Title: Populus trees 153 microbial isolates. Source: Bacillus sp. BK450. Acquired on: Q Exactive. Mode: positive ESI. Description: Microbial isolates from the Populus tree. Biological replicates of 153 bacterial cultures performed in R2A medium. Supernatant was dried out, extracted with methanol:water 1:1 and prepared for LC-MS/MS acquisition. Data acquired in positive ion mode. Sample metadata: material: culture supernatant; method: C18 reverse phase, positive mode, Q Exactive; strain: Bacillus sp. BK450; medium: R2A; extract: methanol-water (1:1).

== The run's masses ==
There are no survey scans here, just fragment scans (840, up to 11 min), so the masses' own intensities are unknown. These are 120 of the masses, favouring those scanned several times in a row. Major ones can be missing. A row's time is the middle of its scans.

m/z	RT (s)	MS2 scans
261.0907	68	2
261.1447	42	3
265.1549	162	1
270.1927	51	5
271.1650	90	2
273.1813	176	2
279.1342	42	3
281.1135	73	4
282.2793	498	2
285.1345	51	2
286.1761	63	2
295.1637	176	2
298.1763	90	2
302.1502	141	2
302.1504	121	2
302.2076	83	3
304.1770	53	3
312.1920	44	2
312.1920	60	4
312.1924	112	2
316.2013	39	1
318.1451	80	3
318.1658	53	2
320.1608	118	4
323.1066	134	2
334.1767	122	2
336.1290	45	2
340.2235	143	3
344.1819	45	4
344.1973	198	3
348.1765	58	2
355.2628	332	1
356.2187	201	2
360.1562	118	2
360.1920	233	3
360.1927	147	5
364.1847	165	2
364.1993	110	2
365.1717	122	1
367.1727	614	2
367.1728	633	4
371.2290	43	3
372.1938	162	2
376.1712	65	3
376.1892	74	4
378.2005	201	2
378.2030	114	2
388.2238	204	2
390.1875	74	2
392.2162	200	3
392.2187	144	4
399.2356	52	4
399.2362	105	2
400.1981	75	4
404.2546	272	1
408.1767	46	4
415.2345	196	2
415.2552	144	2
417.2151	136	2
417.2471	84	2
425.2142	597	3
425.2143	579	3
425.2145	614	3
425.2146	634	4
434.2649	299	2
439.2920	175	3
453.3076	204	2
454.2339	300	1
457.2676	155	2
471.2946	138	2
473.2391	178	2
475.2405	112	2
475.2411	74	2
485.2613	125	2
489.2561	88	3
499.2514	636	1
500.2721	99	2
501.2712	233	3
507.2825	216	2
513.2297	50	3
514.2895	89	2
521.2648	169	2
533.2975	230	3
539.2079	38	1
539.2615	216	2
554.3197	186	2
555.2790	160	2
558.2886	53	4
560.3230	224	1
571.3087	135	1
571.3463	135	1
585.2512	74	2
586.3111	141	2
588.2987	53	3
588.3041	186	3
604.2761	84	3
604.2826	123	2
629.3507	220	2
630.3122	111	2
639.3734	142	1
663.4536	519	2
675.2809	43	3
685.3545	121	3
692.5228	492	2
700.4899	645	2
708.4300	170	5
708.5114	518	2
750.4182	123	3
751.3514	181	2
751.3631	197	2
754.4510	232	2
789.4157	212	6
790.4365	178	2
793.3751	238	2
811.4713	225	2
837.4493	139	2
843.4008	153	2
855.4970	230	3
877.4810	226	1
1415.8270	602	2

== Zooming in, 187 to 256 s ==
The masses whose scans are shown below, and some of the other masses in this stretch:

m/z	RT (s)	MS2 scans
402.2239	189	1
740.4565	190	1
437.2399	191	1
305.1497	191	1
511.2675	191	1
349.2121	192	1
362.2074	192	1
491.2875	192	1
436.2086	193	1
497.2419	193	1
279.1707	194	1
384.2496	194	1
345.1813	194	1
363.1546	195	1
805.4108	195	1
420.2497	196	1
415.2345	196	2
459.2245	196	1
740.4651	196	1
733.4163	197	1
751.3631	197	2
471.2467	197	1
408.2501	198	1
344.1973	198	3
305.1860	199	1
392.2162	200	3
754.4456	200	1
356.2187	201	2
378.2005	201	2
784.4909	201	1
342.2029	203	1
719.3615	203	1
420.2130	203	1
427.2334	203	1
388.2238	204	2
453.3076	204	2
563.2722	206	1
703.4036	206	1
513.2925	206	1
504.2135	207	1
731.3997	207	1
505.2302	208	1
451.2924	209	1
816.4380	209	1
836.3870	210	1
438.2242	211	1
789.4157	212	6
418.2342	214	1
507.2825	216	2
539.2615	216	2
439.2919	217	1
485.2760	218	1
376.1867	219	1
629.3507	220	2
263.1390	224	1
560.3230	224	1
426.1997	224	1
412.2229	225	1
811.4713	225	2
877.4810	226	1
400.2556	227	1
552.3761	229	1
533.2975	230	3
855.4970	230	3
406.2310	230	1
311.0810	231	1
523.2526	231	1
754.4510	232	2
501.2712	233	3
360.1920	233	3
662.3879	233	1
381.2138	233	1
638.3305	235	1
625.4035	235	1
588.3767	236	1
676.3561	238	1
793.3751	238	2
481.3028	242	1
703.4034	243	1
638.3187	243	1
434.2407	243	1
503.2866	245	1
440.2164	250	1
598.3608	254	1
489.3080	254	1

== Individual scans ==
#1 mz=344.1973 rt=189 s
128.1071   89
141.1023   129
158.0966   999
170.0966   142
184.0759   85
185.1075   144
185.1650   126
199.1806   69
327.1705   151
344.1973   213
Ion C19H26N3O3+, likely [M+H]+ of C19H25N3O3; structure open. Confidence 0.97.
Chance of each structure for C19H25N3O3 [M+H]+:
0.11 CCC(C)C(NC(=O)C1Cc2c([nH]c3ccccc23)C(C)N1)C(=O)O (in silico)
0.03 CC(C)CC(NC(=O)C1Cc2c([nH]c3ccccc23)C(C)N1)C(=O)O (in silico)
0.86 other
Peaks:
344.1973: C19H26N3O3+ (precursor)
327.1705: C19H23N2O3+ (NH3 lost)
185.1650: C10H21N2O+ (C9H5NO2 lost)
185.1075: C12H13N2+ (C7H13NO3 lost)
184.0759: C12H10NO+ (C7H16N2O2 lost)
170.0966: C12H12N+ (C7H14N2O3 lost)
158.0966: C11H12N+ (C8H14N2O3 lost)
141.1023: C7H13N2O+
128.1071: C7H14NO+

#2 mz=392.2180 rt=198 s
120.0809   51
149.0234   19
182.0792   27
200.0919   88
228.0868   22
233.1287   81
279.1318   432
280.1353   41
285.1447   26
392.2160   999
Ion C18H31N3NaO5+, likely [M+Na]+ of C18H31N3O5; structure open. Confidence 0.93.
Peaks:
392.2160: C18H31N3NaO5+ (precursor)
285.1447: C13H21N2O5+ (C5H10NNa lost)
279.1318: C12H20N2NaO4+ (C6H11NO lost)
233.1287: C13H17N2O2+
228.0868: C10H14NO5+ (C8H17N2Na lost)
200.0919: C9H14NO4+ (C9H17N2NaO lost)
182.0792: C7H13NNaO3+
149.0234: C8H5O3+

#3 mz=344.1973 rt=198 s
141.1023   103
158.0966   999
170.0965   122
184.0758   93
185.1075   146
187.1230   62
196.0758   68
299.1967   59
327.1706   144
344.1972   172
Ion formula C19H26N3O3+; adduct and structure open. Confidence 1.00.
Peaks:
344.1972: C19H26N3O3+ (precursor)
327.1706: C19H23N2O3+ (NH3 lost)
196.0758: C13H10NO+ (C6H16N2O2 lost)
187.1230: C12H15N2+ (C7H11NO3 lost)
185.1075: C12H13N2+ (C7H13NO3 lost)
184.0758: C12H10NO+ (C7H16N2O2 lost)
170.0965: C12H12N+ (C7H14N2O3 lost)
158.0966: C11H12N+ (C8H14N2O3 lost)
141.1023: C7H13N2O+

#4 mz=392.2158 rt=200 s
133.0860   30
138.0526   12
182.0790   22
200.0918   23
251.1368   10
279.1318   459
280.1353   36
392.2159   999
Ion C18H31N3NaO5+, likely [M+Na]+ of C18H31N3O5; structure open. Confidence 0.95.
Peaks:
392.2159: C18H31N3NaO5+ (precursor)
279.1318: C12H20N2NaO4+ (C6H11NO lost)
200.0918: C9H14NO4+ (C9H17N2NaO lost)
182.0790: C7H13NNaO3+

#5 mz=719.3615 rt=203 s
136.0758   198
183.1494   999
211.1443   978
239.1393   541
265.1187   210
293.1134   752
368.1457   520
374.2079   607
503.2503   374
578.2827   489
Tentative composition C34H51N6O11+. Confidence 0.62.
Peaks:
578.2827: C27H40N5O9+ (C7H11NO2 lost)
374.2079: C20H28N3O4+
368.1457: C16H22N3O7+
293.1134: C14H17N2O5+
265.1187: C13H17N2O4+
239.1393: C12H19N2O3+
211.1443: C11H19N2O2+
183.1494: C10H19N2O+
136.0758: C8H10NO+

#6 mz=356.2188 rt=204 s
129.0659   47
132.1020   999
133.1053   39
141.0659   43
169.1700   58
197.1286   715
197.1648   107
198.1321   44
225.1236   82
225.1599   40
Ion C17H30N3O5+, likely [M+H]+ of C17H29N3O5; structure open. Confidence 0.90.
Peaks:
225.1236: C11H17N2O3+ (C6H13NO2 lost)
197.1648: C11H21N2O+ (C6H9NO4 lost)
197.1286: C10H17N2O2+ (C7H13NO3 lost)
169.1700: C10H21N2+ (C7H9NO5 lost)
141.0659: C6H9N2O2+
132.1020: C6H14NO2+
129.0659: C5H9N2O2+

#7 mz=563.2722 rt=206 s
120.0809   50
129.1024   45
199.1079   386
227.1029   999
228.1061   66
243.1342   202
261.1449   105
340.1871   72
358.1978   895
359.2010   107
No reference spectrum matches. Ranked ion formulas (unconfirmed): C27H39N4O9+ 0.09.

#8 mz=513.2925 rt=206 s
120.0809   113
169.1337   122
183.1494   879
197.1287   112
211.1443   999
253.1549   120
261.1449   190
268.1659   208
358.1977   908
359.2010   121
Tentative composition C24H41N4O8+. Confidence 0.58.
Peaks:
358.1977: C16H28N3O6+ (C8H13NO2 lost)
268.1659: C13H22N3O3+
261.1449: C11H21N2O5+
253.1549: C13H21N2O3+
211.1443: C11H19N2O2+
197.1287: C10H17N2O2+
183.1494: C10H19N2O+
169.1337: C9H17N2O+

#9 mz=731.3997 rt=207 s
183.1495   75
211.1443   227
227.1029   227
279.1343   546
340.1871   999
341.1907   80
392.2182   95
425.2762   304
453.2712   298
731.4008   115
Ion C36H55N6O10+, likely [M+H]+ of C36H54N6O10; structure open. Confidence 0.97.
Peaks:
731.4008: C36H55N6O10+ (precursor)
392.2182: C20H30N3O5+
340.1871: C16H26N3O5+
279.1343: C14H19N2O4+
227.1029: C10H15N2O4+
211.1443: C11H19N2O2+
183.1495: C10H19N2O+

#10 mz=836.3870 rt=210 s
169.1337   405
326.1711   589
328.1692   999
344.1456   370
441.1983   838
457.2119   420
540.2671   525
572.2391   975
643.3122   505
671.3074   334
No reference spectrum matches. No formula scored well. Small ions: 169.1337 C9H17N2O+.

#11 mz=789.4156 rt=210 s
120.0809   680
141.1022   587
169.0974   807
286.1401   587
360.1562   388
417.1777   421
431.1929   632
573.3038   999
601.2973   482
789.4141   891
Tentative composition C37H57N8O11+. Confidence 0.65.
Peaks:
789.4141: C37H57N8O11+ (precursor)
601.2973: C29H41N6O8+ (C8H16N2O3 lost)
286.1401: C12H20N3O5+
169.0974: C8H13N2O2+
141.1022: C7H13N2O+

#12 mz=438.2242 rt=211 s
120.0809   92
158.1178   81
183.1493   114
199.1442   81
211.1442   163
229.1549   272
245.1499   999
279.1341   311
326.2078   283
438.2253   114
Ion C21H32N3O7+, likely [M+H]+ of C21H31N3O7; structure open. Confidence 0.72.
Peaks:
438.2253: C21H32N3O7+ (precursor)
326.2078: C16H28N3O4+ (C5H4O3 lost)
279.1341: C14H19N2O4+ (C7H13NO3 lost)
245.1499: C11H21N2O4+ (C10H11NO3 lost)
229.1549: C11H21N2O3+
211.1442: C11H19N2O2+
199.1442: C10H19N2O2+
183.1493: C10H19N2O+
158.1178: C8H16NO2+

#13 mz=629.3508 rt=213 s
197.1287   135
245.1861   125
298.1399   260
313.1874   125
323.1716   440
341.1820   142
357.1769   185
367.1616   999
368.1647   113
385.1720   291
Tentative composition C28H49N6O10+. Confidence 0.65.
Peaks:
385.1720: C16H25N4O7+
313.1874: C14H25N4O4+
298.1399: C13H20N3O5+
245.1861: C12H25N2O3+
197.1287: C10H17N2O2+

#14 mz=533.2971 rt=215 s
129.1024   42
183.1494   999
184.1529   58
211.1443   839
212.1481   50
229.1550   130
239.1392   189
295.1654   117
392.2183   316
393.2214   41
Ion C27H41N4O7+, likely [M+H]+ of C27H40N4O7; structure open. Confidence 0.96.
Peaks:
392.2183: C20H30N3O5+ (C7H11NO2 lost)
295.1654: C15H23N2O4+
239.1392: C12H19N2O3+
229.1550: C11H21N2O3+
211.1443: C11H19N2O2+
183.1494: C10H19N2O+

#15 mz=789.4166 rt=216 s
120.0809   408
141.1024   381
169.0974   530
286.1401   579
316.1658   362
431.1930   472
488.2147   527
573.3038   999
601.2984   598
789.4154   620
Tentative composition C37H57N8O11+. Confidence 0.65.
Peaks:
789.4154: C37H57N8O11+ (precursor)
601.2984: C29H41N6O8+ (C8H16N2O3 lost)
316.1658: C17H22N3O3+
286.1401: C12H20N3O5+
169.0974: C8H13N2O2+
141.1024: C7H13N2O+

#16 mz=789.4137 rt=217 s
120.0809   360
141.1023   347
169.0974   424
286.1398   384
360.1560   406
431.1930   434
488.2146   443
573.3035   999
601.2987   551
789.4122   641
Tentative composition C37H57N8O11+. Confidence 0.65.
Peaks:
789.4122: C37H57N8O11+ (precursor)
601.2987: C29H41N6O8+ (C8H16N2O3 lost)
286.1398: C12H20N3O5+
169.0974: C8H13N2O2+
141.1023: C7H13N2O+

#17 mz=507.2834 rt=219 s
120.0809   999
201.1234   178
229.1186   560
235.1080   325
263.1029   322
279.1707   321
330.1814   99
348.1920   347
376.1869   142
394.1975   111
Ion C25H39N4O7+, likely [M+H]+ of C25H38N4O7; structure open. Confidence 0.99.
Peaks:
394.1975: C19H28N3O6+ (C6H11NO lost)
376.1869: C19H26N3O5+ (C6H13NO2 lost)
348.1920: C18H26N3O4+ (C7H13NO3 lost)
330.1814: C18H24N3O3+ (C7H15NO4 lost)
279.1707: C15H23N2O3+
263.1029: C13H15N2O4+
235.1080: C12H15N2O3+
229.1186: C10H17N2O4+
201.1234: C9H17N2O3+

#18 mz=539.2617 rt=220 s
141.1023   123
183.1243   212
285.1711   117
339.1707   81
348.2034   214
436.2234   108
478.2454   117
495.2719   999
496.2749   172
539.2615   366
Ion C27H35N6O6+, likely [M+H]+ of C27H34N6O6; structure open. Confidence 0.95.
Peaks:
539.2615: C27H35N6O6+ (precursor)
495.2719: C26H35N6O4+ (CO2 lost)
478.2454: C26H32N5O4+ (CH3NO2 lost)
436.2234: C25H30N3O4+ (C2H5N3O2 lost)
348.2034: C17H26N5O3+ (C10H9NO3 lost)
339.1707: C20H23N2O3+
285.1711: C16H21N4O+
183.1243: C8H15N4O+
141.1023: C7H13N2O+

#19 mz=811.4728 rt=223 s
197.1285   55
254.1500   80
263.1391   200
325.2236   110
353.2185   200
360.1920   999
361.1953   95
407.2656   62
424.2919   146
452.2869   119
Tentative composition C41H63N8O9+. Confidence 0.76.
Peaks:
360.1920: C19H26N3O4+
263.1391: C14H19N2O3+
254.1500: C12H20N3O3+
197.1285: C10H17N2O2+

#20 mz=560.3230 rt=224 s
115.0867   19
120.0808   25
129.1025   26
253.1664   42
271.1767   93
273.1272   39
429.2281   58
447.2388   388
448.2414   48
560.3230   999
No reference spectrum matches. Ranked ion formulas (unconfirmed): C32H42N5O4+ 0.18. Small ions: 115.0867 C5H11N2O+.

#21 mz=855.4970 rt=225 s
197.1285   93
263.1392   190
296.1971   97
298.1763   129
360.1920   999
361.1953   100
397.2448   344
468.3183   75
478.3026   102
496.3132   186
Tentatively CC(C)C(NC(=O)C(NC(=O)C1CCCN1C(=O)C(N)C(C)O)C(C)C)C(=O)NC(C(=O)N1CCCC1C(=O)N1CCCC1C(=O)NC(Cc1ccccc1)C(=O)O)C(C)C or a related isomer (C43H66N8O10, [M+H]+). Confidence 0.62.
Peaks:
360.1920: C19H26N3O4+
298.1763: C14H24N3O4+
296.1971: C15H26N3O3+
263.1392: C14H19N2O3+
197.1285: C10H17N2O2+

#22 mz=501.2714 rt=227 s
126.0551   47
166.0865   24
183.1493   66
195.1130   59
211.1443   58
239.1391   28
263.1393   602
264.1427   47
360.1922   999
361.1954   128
Ion C26H37N4O6+, likely [M+H]+ of C26H36N4O6; structure open. Confidence 0.99.
Peaks:
360.1922: C19H26N3O4+ (C7H11NO2 lost)
263.1393: C14H19N2O3+
211.1443: C11H19N2O2+
195.1130: C10H15N2O2+
183.1493: C10H19N2O+
126.0551: C6H8NO2+

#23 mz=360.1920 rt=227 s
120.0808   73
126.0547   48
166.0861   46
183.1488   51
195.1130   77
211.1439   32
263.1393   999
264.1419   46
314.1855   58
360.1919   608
Ion formula C19H26N3O4+; adduct and structure open. Confidence 1.00.
Peaks:
360.1919: C19H26N3O4+ (precursor)
314.1855: C18H24N3O2+ (CH2O2 lost)
263.1393: C14H19N2O3+ (C5H7NO lost)
195.1130: C10H15N2O2+ (C9H11NO2 lost)
183.1488: C10H19N2O+ (C9H7NO3 lost)
166.0861: C9H12NO2+ (C10H14N2O2 lost)
126.0547: C6H8NO2+

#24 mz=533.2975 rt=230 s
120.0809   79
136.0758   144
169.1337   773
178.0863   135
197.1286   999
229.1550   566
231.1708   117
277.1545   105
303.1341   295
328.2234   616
Ion C27H41N4O7+, likely [M+H]+ of C27H40N4O7; structure open. Confidence 0.84.
Peaks:
328.2234: C16H30N3O4+
303.1341: C16H19N2O4+
277.1545: C15H21N2O3+
231.1708: C11H23N2O3+
229.1550: C11H21N2O3+
197.1286: C10H17N2O2+
178.0863: C10H12NO2+
169.1337: C9H17N2O+
136.0758: C8H10NO+

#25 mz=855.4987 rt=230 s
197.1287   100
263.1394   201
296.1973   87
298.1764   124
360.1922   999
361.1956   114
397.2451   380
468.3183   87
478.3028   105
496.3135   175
Tentatively CC(C)C(NC(=O)C(NC(=O)C1CCCN1C(=O)C(N)C(C)O)C(C)C)C(=O)NC(C(=O)N1CCCC1C(=O)N1CCCC1C(=O)NC(Cc1ccccc1)C(=O)O)C(C)C or a related isomer (C43H66N8O10, [M+H]+). Confidence 0.62. Likely class: Polypeptides.
Peaks:
298.1764: C14H24N3O4+
296.1973: C15H26N3O3+
263.1394: C14H19N2O3+
197.1287: C10H17N2O2+

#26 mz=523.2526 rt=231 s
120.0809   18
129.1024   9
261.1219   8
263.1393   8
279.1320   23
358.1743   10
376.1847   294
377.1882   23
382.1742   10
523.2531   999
Comes out with scan 22, and together they fit one molecule, C26H36N4O6, as [M+H]+ there and [M+Na]+ here. So this ion is probably C26H36N4NaO6+.
Peaks:
523.2531: C26H36N4NaO6+ (precursor)
376.1847: C17H27N3NaO5+ (C9H9NO lost)
279.1320: C12H20N2NaO4+

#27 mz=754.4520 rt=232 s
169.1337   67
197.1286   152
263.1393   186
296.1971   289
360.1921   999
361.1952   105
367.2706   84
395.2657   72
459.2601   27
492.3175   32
Ion C39H60N7O8+, likely [M+H]+ of C39H59N7O8; structure open. Confidence 0.88.
Chance of each structure for C39H59N7O8 [M+H]+:
0.12 CC(C)C(N)C(=O)N1CCCC1C(=O)NC(C(=O)NC(C(=O)N1CCCC1C(=O)N1CCCC1C(=O)NC(Cc1ccccc1)C(=O)O)C(C)C)C(C)C (in silico)
0.88 other
Peaks:
296.1971: C15H26N3O3+
263.1393: C14H19N2O3+
197.1286: C10H17N2O2+
169.1337: C9H17N2O+

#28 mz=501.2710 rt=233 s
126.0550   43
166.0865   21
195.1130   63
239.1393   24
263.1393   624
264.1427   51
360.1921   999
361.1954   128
Ion C26H37N4O6+, likely [M+H]+ of C26H36N4O6; structure open. Confidence 0.99.
Peaks:
360.1921: C19H26N3O4+ (C7H11NO2 lost)
263.1393: C14H19N2O3+
195.1130: C10H15N2O2+
126.0550: C6H8NO2+

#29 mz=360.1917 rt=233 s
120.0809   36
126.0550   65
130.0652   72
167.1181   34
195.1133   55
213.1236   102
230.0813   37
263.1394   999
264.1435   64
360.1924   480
Ion formula C19H26N3O4+; adduct and structure open. Confidence 1.00. Likely class: Polypeptides.
Peaks:
360.1924: C19H26N3O4+ (precursor)
263.1394: C14H19N2O3+ (C5H7NO lost)
213.1236: C10H17N2O3+ (C9H9NO lost)
195.1133: C10H15N2O2+ (C9H11NO2 lost)
130.0652: C9H8N+
126.0550: C6H8NO2+

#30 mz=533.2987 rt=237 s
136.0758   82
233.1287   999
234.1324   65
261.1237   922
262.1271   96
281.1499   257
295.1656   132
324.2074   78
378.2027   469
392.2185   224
Ion C27H41N4O7+, likely [M+H]+ of C27H40N4O7; structure open. A better scan would help confirm this. Confidence 0.73.
Peaks:
392.2185: C20H30N3O5+ (C7H11NO2 lost)
378.2027: C19H28N3O5+ (C8H13NO2 lost)
324.2074: C20H26N3O+
295.1656: C15H23N2O4+
281.1499: C14H21N2O4+
261.1237: C14H17N2O3+
233.1287: C13H17N2O2+
136.0758: C8H10NO+

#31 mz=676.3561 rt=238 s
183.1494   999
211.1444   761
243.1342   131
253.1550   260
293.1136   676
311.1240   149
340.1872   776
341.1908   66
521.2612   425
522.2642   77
Tentative composition C33H50N5O10+. Confidence 0.71.
Peaks:
521.2612: C25H37N4O8+ (C8H13NO2 lost)
340.1872: C16H26N3O5+
311.1240: C14H19N2O6+
293.1136: C14H17N2O5+
253.1550: C13H21N2O3+
243.1342: C11H19N2O4+
211.1444: C11H19N2O2+
183.1494: C10H19N2O+

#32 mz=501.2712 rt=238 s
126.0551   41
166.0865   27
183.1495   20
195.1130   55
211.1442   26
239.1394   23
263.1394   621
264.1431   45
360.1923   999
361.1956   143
Ion C26H37N4O6+, likely [M+H]+ of C26H36N4O6; structure open. Confidence 0.99.
Peaks:
360.1923: C19H26N3O4+ (C7H11NO2 lost)
263.1394: C14H19N2O3+
195.1130: C10H15N2O2+
126.0551: C6H8NO2+

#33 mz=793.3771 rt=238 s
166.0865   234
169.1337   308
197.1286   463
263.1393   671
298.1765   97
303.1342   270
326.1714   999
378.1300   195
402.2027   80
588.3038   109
Tentative composition C38H54N6NaO11+. Another ion of the same compound would help confirm this. Confidence 0.57.
Peaks:
402.2027: C21H28N3O5+
378.1300: C17H20N3O7+
326.1714: C15H24N3O5+
298.1765: C14H24N3O4+
263.1393: C14H19N2O3+
197.1286: C10H17N2O2+
169.1337: C9H17N2O+
166.0865: C9H12NO2+

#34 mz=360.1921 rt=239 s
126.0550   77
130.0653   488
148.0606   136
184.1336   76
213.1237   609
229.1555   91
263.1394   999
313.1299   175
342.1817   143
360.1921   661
Ion formula C19H26N3O4+; adduct and structure open. Confidence 1.00.
Peaks:
360.1921: C19H26N3O4+ (precursor)
342.1817: C19H24N3O3+ (H2O lost)
263.1394: C14H19N2O3+ (C5H7NO lost)
229.1555: C11H21N2O3+ (C8H5NO lost)
213.1237: C10H17N2O3+ (C9H9NO lost)
184.1336: C10H18NO2+ (C9H8N2O2 lost)
148.0606: C5H10NO4+
130.0653: C9H8N+
126.0550: C6H8NO2+

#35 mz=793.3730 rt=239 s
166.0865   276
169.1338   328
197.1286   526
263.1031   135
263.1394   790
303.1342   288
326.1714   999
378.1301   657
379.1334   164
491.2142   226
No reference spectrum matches. No formula scored well. Small ions: 169.1338 C9H17N2O+.

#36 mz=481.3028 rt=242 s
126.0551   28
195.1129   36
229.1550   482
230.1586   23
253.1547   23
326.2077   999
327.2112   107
Ion C24H41N4O6+, likely [M+H]+ of C24H40N4O6; structure open. Confidence 1.00.
Chance of each structure for C24H40N4O6 [M+H]+:
0.12 CCC(C)C(NC(=O)C1CCCN1C(=O)C1CCCN1C(=O)C(NC(C)=O)C(C)CC)C(=O)O (in silico)
0.06 CCC(C)C(NC(C)=O)C(=O)N1CCCC1C(=O)N1CCCC1C(=O)NC(CC(C)C)C(=O)O (in silico)
0.82 other
Peaks:
326.2077: C16H28N3O4+ (C8H13NO2 lost)
229.1550: C11H21N2O3+

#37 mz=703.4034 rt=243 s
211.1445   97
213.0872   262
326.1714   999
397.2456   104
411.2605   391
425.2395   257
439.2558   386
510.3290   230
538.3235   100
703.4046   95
Ion C35H55N6O9+, likely [M+H]+ of C35H54N6O9; structure open. Confidence 0.98.
Peaks:
703.4046: C35H55N6O9+ (precursor)
538.3235: C26H44N5O7+ (C9H11NO2 lost)
510.3290: C25H44N5O6+ (C10H11NO3 lost)
439.2558: C21H35N4O6+
425.2395: C20H33N4O6+
397.2456: C19H33N4O5+
326.1714: C15H24N3O5+
213.0872: C9H13N2O4+
211.1445: C11H19N2O2+

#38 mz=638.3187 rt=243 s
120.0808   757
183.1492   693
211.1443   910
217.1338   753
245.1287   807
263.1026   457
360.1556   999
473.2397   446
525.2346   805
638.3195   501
Ion C33H44N5O8+, likely [M+H]+ of C33H43N5O8; structure open. Confidence 1.00.
Chance of each structure for C33H43N5O8 [M+H]+:
0.11 CCC(C)C(N)C(=O)N1CCCC1C(=O)NC(Cc1ccccc1)C(=O)NC(CC(=O)O)C(=O)NC(Cc1ccccc1)C(=O)O (in silico)
0.08 CC(C)CC(N)C(=O)N1CCCC1C(=O)NC(Cc1ccccc1)C(=O)NC(CC(=O)O)C(=O)NC(Cc1ccccc1)C(=O)O (in silico)
0.81 other
Peaks:
638.3195: C33H44N5O8+ (precursor)
525.2346: C27H33N4O7+ (C6H11NO lost)
473.2397: C24H33N4O6+ (C9H11NO2 lost)
360.1556: C18H22N3O5+
263.1026: C13H15N2O4+
245.1287: C14H17N2O2+
217.1338: C13H17N2O+
211.1443: C11H19N2O2+
183.1492: C10H19N2O+

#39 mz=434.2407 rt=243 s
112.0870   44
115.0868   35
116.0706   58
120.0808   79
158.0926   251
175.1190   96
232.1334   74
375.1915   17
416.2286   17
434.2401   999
Ion C21H32N5O5+, likely [M+H]+ of C21H31N5O5; structure open. Confidence 0.99. Likely class: Carboxylic acids and derivatives.
Peaks:
434.2401: C21H32N5O5+ (precursor)
416.2286: C21H30N5O4+ (H2O lost)
375.1915: C20H27N2O5+ (CH5N3 lost)
232.1334: C14H18NO2+
175.1190: C6H15N4O2+
158.0926: C6H12N3O2+
116.0706: C5H10NO2+
115.0868: C5H11N2O+
112.0870: C5H10N3+

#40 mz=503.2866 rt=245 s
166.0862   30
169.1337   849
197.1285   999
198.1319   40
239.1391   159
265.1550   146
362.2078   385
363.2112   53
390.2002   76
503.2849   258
Comes out with scan 36, and the two masses fit one molecule, C24H40N4O6, as [M+H]+ there and [M+Na]+ here. Going by this scan only: Tentative composition C26H39N4O6+. Confidence 0.64.
Peaks:
503.2849: C26H39N4O6+ (precursor)
362.2078: C19H28N3O4+ (C7H11NO2 lost)
265.1550: C14H21N2O3+
239.1391: C12H19N2O3+
197.1285: C10H17N2O2+
169.1337: C9H17N2O+

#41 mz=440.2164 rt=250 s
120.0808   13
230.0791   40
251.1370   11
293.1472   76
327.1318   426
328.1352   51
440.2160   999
Ion C22H31N3NaO5+, likely [M+Na]+ of C22H31N3O5; structure open. Confidence 0.95.
Peaks:
440.2160: C22H31N3NaO5+ (precursor)
327.1318: C16H20N2NaO4+ (C6H11NO lost)
293.1472: C13H22N2NaO4+ (C9H9NO lost)
230.0791: C11H13NNaO3+

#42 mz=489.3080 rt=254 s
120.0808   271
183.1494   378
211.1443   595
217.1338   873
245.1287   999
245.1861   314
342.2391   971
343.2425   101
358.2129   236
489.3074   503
Ion C26H41N4O5+, likely [M+H]+ of C26H40N4O5; structure open. Confidence 1.00.
Peaks:
489.3074: C26H41N4O5+ (precursor)
358.2129: C20H28N3O3+ (C6H13NO2 lost)
342.2391: C17H32N3O4+ (C9H9NO lost)
245.1861: C12H25N2O3+
245.1287: C14H17N2O2+
217.1338: C13H17N2O+
211.1443: C11H19N2O2+
183.1494: C10H19N2O+

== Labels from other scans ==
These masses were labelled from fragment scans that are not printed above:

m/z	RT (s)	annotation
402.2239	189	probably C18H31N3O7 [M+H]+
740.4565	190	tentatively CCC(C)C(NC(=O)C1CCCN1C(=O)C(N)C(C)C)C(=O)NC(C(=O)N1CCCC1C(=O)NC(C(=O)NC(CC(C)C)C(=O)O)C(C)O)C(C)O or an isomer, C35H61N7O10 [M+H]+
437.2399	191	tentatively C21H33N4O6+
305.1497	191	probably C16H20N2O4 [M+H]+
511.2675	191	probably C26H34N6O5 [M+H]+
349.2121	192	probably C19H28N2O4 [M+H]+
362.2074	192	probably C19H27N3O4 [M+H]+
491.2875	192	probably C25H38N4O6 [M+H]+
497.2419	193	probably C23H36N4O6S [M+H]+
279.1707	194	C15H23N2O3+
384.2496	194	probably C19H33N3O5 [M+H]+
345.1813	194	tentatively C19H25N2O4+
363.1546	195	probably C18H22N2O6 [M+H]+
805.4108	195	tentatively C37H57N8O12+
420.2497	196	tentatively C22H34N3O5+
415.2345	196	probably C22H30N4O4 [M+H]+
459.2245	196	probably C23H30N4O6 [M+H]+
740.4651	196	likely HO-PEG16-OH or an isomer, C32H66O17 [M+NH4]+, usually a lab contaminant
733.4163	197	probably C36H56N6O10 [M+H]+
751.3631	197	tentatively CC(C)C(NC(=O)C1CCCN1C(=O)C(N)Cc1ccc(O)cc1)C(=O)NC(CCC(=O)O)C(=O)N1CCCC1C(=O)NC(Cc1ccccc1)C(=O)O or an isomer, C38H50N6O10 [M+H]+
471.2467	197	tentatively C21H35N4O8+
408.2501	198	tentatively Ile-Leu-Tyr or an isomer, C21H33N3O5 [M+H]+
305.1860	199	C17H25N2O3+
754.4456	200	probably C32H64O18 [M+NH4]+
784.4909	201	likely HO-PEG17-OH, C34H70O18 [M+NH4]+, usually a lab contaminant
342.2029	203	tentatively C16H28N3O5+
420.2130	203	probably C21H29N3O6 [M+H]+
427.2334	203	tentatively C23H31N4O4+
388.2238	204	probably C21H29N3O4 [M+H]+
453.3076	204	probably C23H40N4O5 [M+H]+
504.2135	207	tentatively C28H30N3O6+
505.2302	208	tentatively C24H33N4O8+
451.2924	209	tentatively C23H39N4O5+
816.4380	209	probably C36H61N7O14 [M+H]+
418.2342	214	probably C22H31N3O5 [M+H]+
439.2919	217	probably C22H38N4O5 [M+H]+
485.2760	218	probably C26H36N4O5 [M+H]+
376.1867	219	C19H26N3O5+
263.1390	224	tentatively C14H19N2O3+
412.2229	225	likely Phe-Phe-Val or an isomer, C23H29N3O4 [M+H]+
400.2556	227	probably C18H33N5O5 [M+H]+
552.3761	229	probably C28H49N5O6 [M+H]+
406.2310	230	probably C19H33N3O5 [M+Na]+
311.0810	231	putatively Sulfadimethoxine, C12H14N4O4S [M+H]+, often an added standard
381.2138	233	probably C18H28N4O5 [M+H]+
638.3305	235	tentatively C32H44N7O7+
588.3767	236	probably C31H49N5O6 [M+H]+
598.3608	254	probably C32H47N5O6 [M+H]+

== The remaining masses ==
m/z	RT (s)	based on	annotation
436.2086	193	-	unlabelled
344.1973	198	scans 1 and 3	probably C19H25N3O3 [M+H]+
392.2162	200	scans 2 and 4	probably C18H31N3O5 [M+Na]+
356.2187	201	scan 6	probably C17H29N3O5 [M+H]+
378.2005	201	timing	probably [M+Na]+ of the molecule that gives 356.2187 (C17H29N3O5)
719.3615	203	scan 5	tentatively C34H51N6O11+
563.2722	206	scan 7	unlabelled
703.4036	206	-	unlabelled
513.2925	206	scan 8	tentatively C24H41N4O8+
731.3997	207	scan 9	probably C36H54N6O10 [M+H]+
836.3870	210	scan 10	unlabelled
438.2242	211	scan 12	probably C21H31N3O7 [M+H]+
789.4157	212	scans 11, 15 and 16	tentatively C37H57N8O11+
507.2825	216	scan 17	probably C25H38N4O7 [M+H]+
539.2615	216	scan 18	probably C27H34N6O6 [M+H]+
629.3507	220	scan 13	tentatively C28H49N6O10+
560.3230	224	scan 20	unlabelled
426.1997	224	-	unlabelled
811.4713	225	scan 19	tentatively C41H63N8O9+
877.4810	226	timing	probably [M+Na]+ of the molecule that gives 855.4970 (C43H66N8O10)
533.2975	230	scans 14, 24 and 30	probably C27H40N4O7 [M+H]+
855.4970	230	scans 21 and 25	tentatively CC(C)C(NC(=O)C(NC(=O)C1CCCN1C(=O)C(N)C(C)O)C(C)C)C(=O)NC(C(=O)N1CCCC1C(=O)N1CCCC1C(=O)NC(Cc1ccccc1)C(=O)O)C(C)C or an isomer, C43H66N8O10 [M+H]+
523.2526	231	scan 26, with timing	probably [M+Na]+ of the molecule that gives 501.2712 (C26H36N4O6)
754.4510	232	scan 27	probably C39H59N7O8 [M+H]+
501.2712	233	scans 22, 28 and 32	probably C26H36N4O6 [M+H]+
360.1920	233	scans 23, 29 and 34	C19H26N3O4+
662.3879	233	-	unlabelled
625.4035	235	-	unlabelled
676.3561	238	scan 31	tentatively C33H50N5O10+
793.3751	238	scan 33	tentatively C38H54N6NaO11+
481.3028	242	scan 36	probably C24H40N4O6 [M+H]+
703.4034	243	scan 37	probably C35H54N6O9 [M+H]+
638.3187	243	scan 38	probably C33H43N5O8 [M+H]+
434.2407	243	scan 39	probably C21H31N5O5 [M+H]+
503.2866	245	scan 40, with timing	tentatively C26H39N4O6+, though it may just be [M+Na]+ of the molecule that gives 481.3028 (C24H40N4O6)
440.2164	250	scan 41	probably C22H31N3O5 [M+Na]+
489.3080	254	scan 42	probably C26H40N4O5 [M+H]+

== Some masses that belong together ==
- At 201 s, 2 masses probably come from one molecule, C17H29N3O5: 356.2187 [M+H]+ and 378.2005 [M+Na]+.
- At 230 s, 2 masses probably come from one molecule, tentatively CC(C)C(NC(=O)C(NC(=O)C1CCCN1C(=O)C(N)C(C)O)C(C)C)C(=O)NC(C(=O)N1CCCC1C(=O)N1CCCC1C(=O)NC(Cc1ccccc1)C(=O)O)C(C)C or an isomer (C43H66N8O10): 855.4970 [M+H]+ and 877.4810 [M+Na]+.
- At 233 s, 2 masses probably come from one molecule, C26H36N4O6: 501.2712 [M+H]+ and 523.2526 [M+Na]+.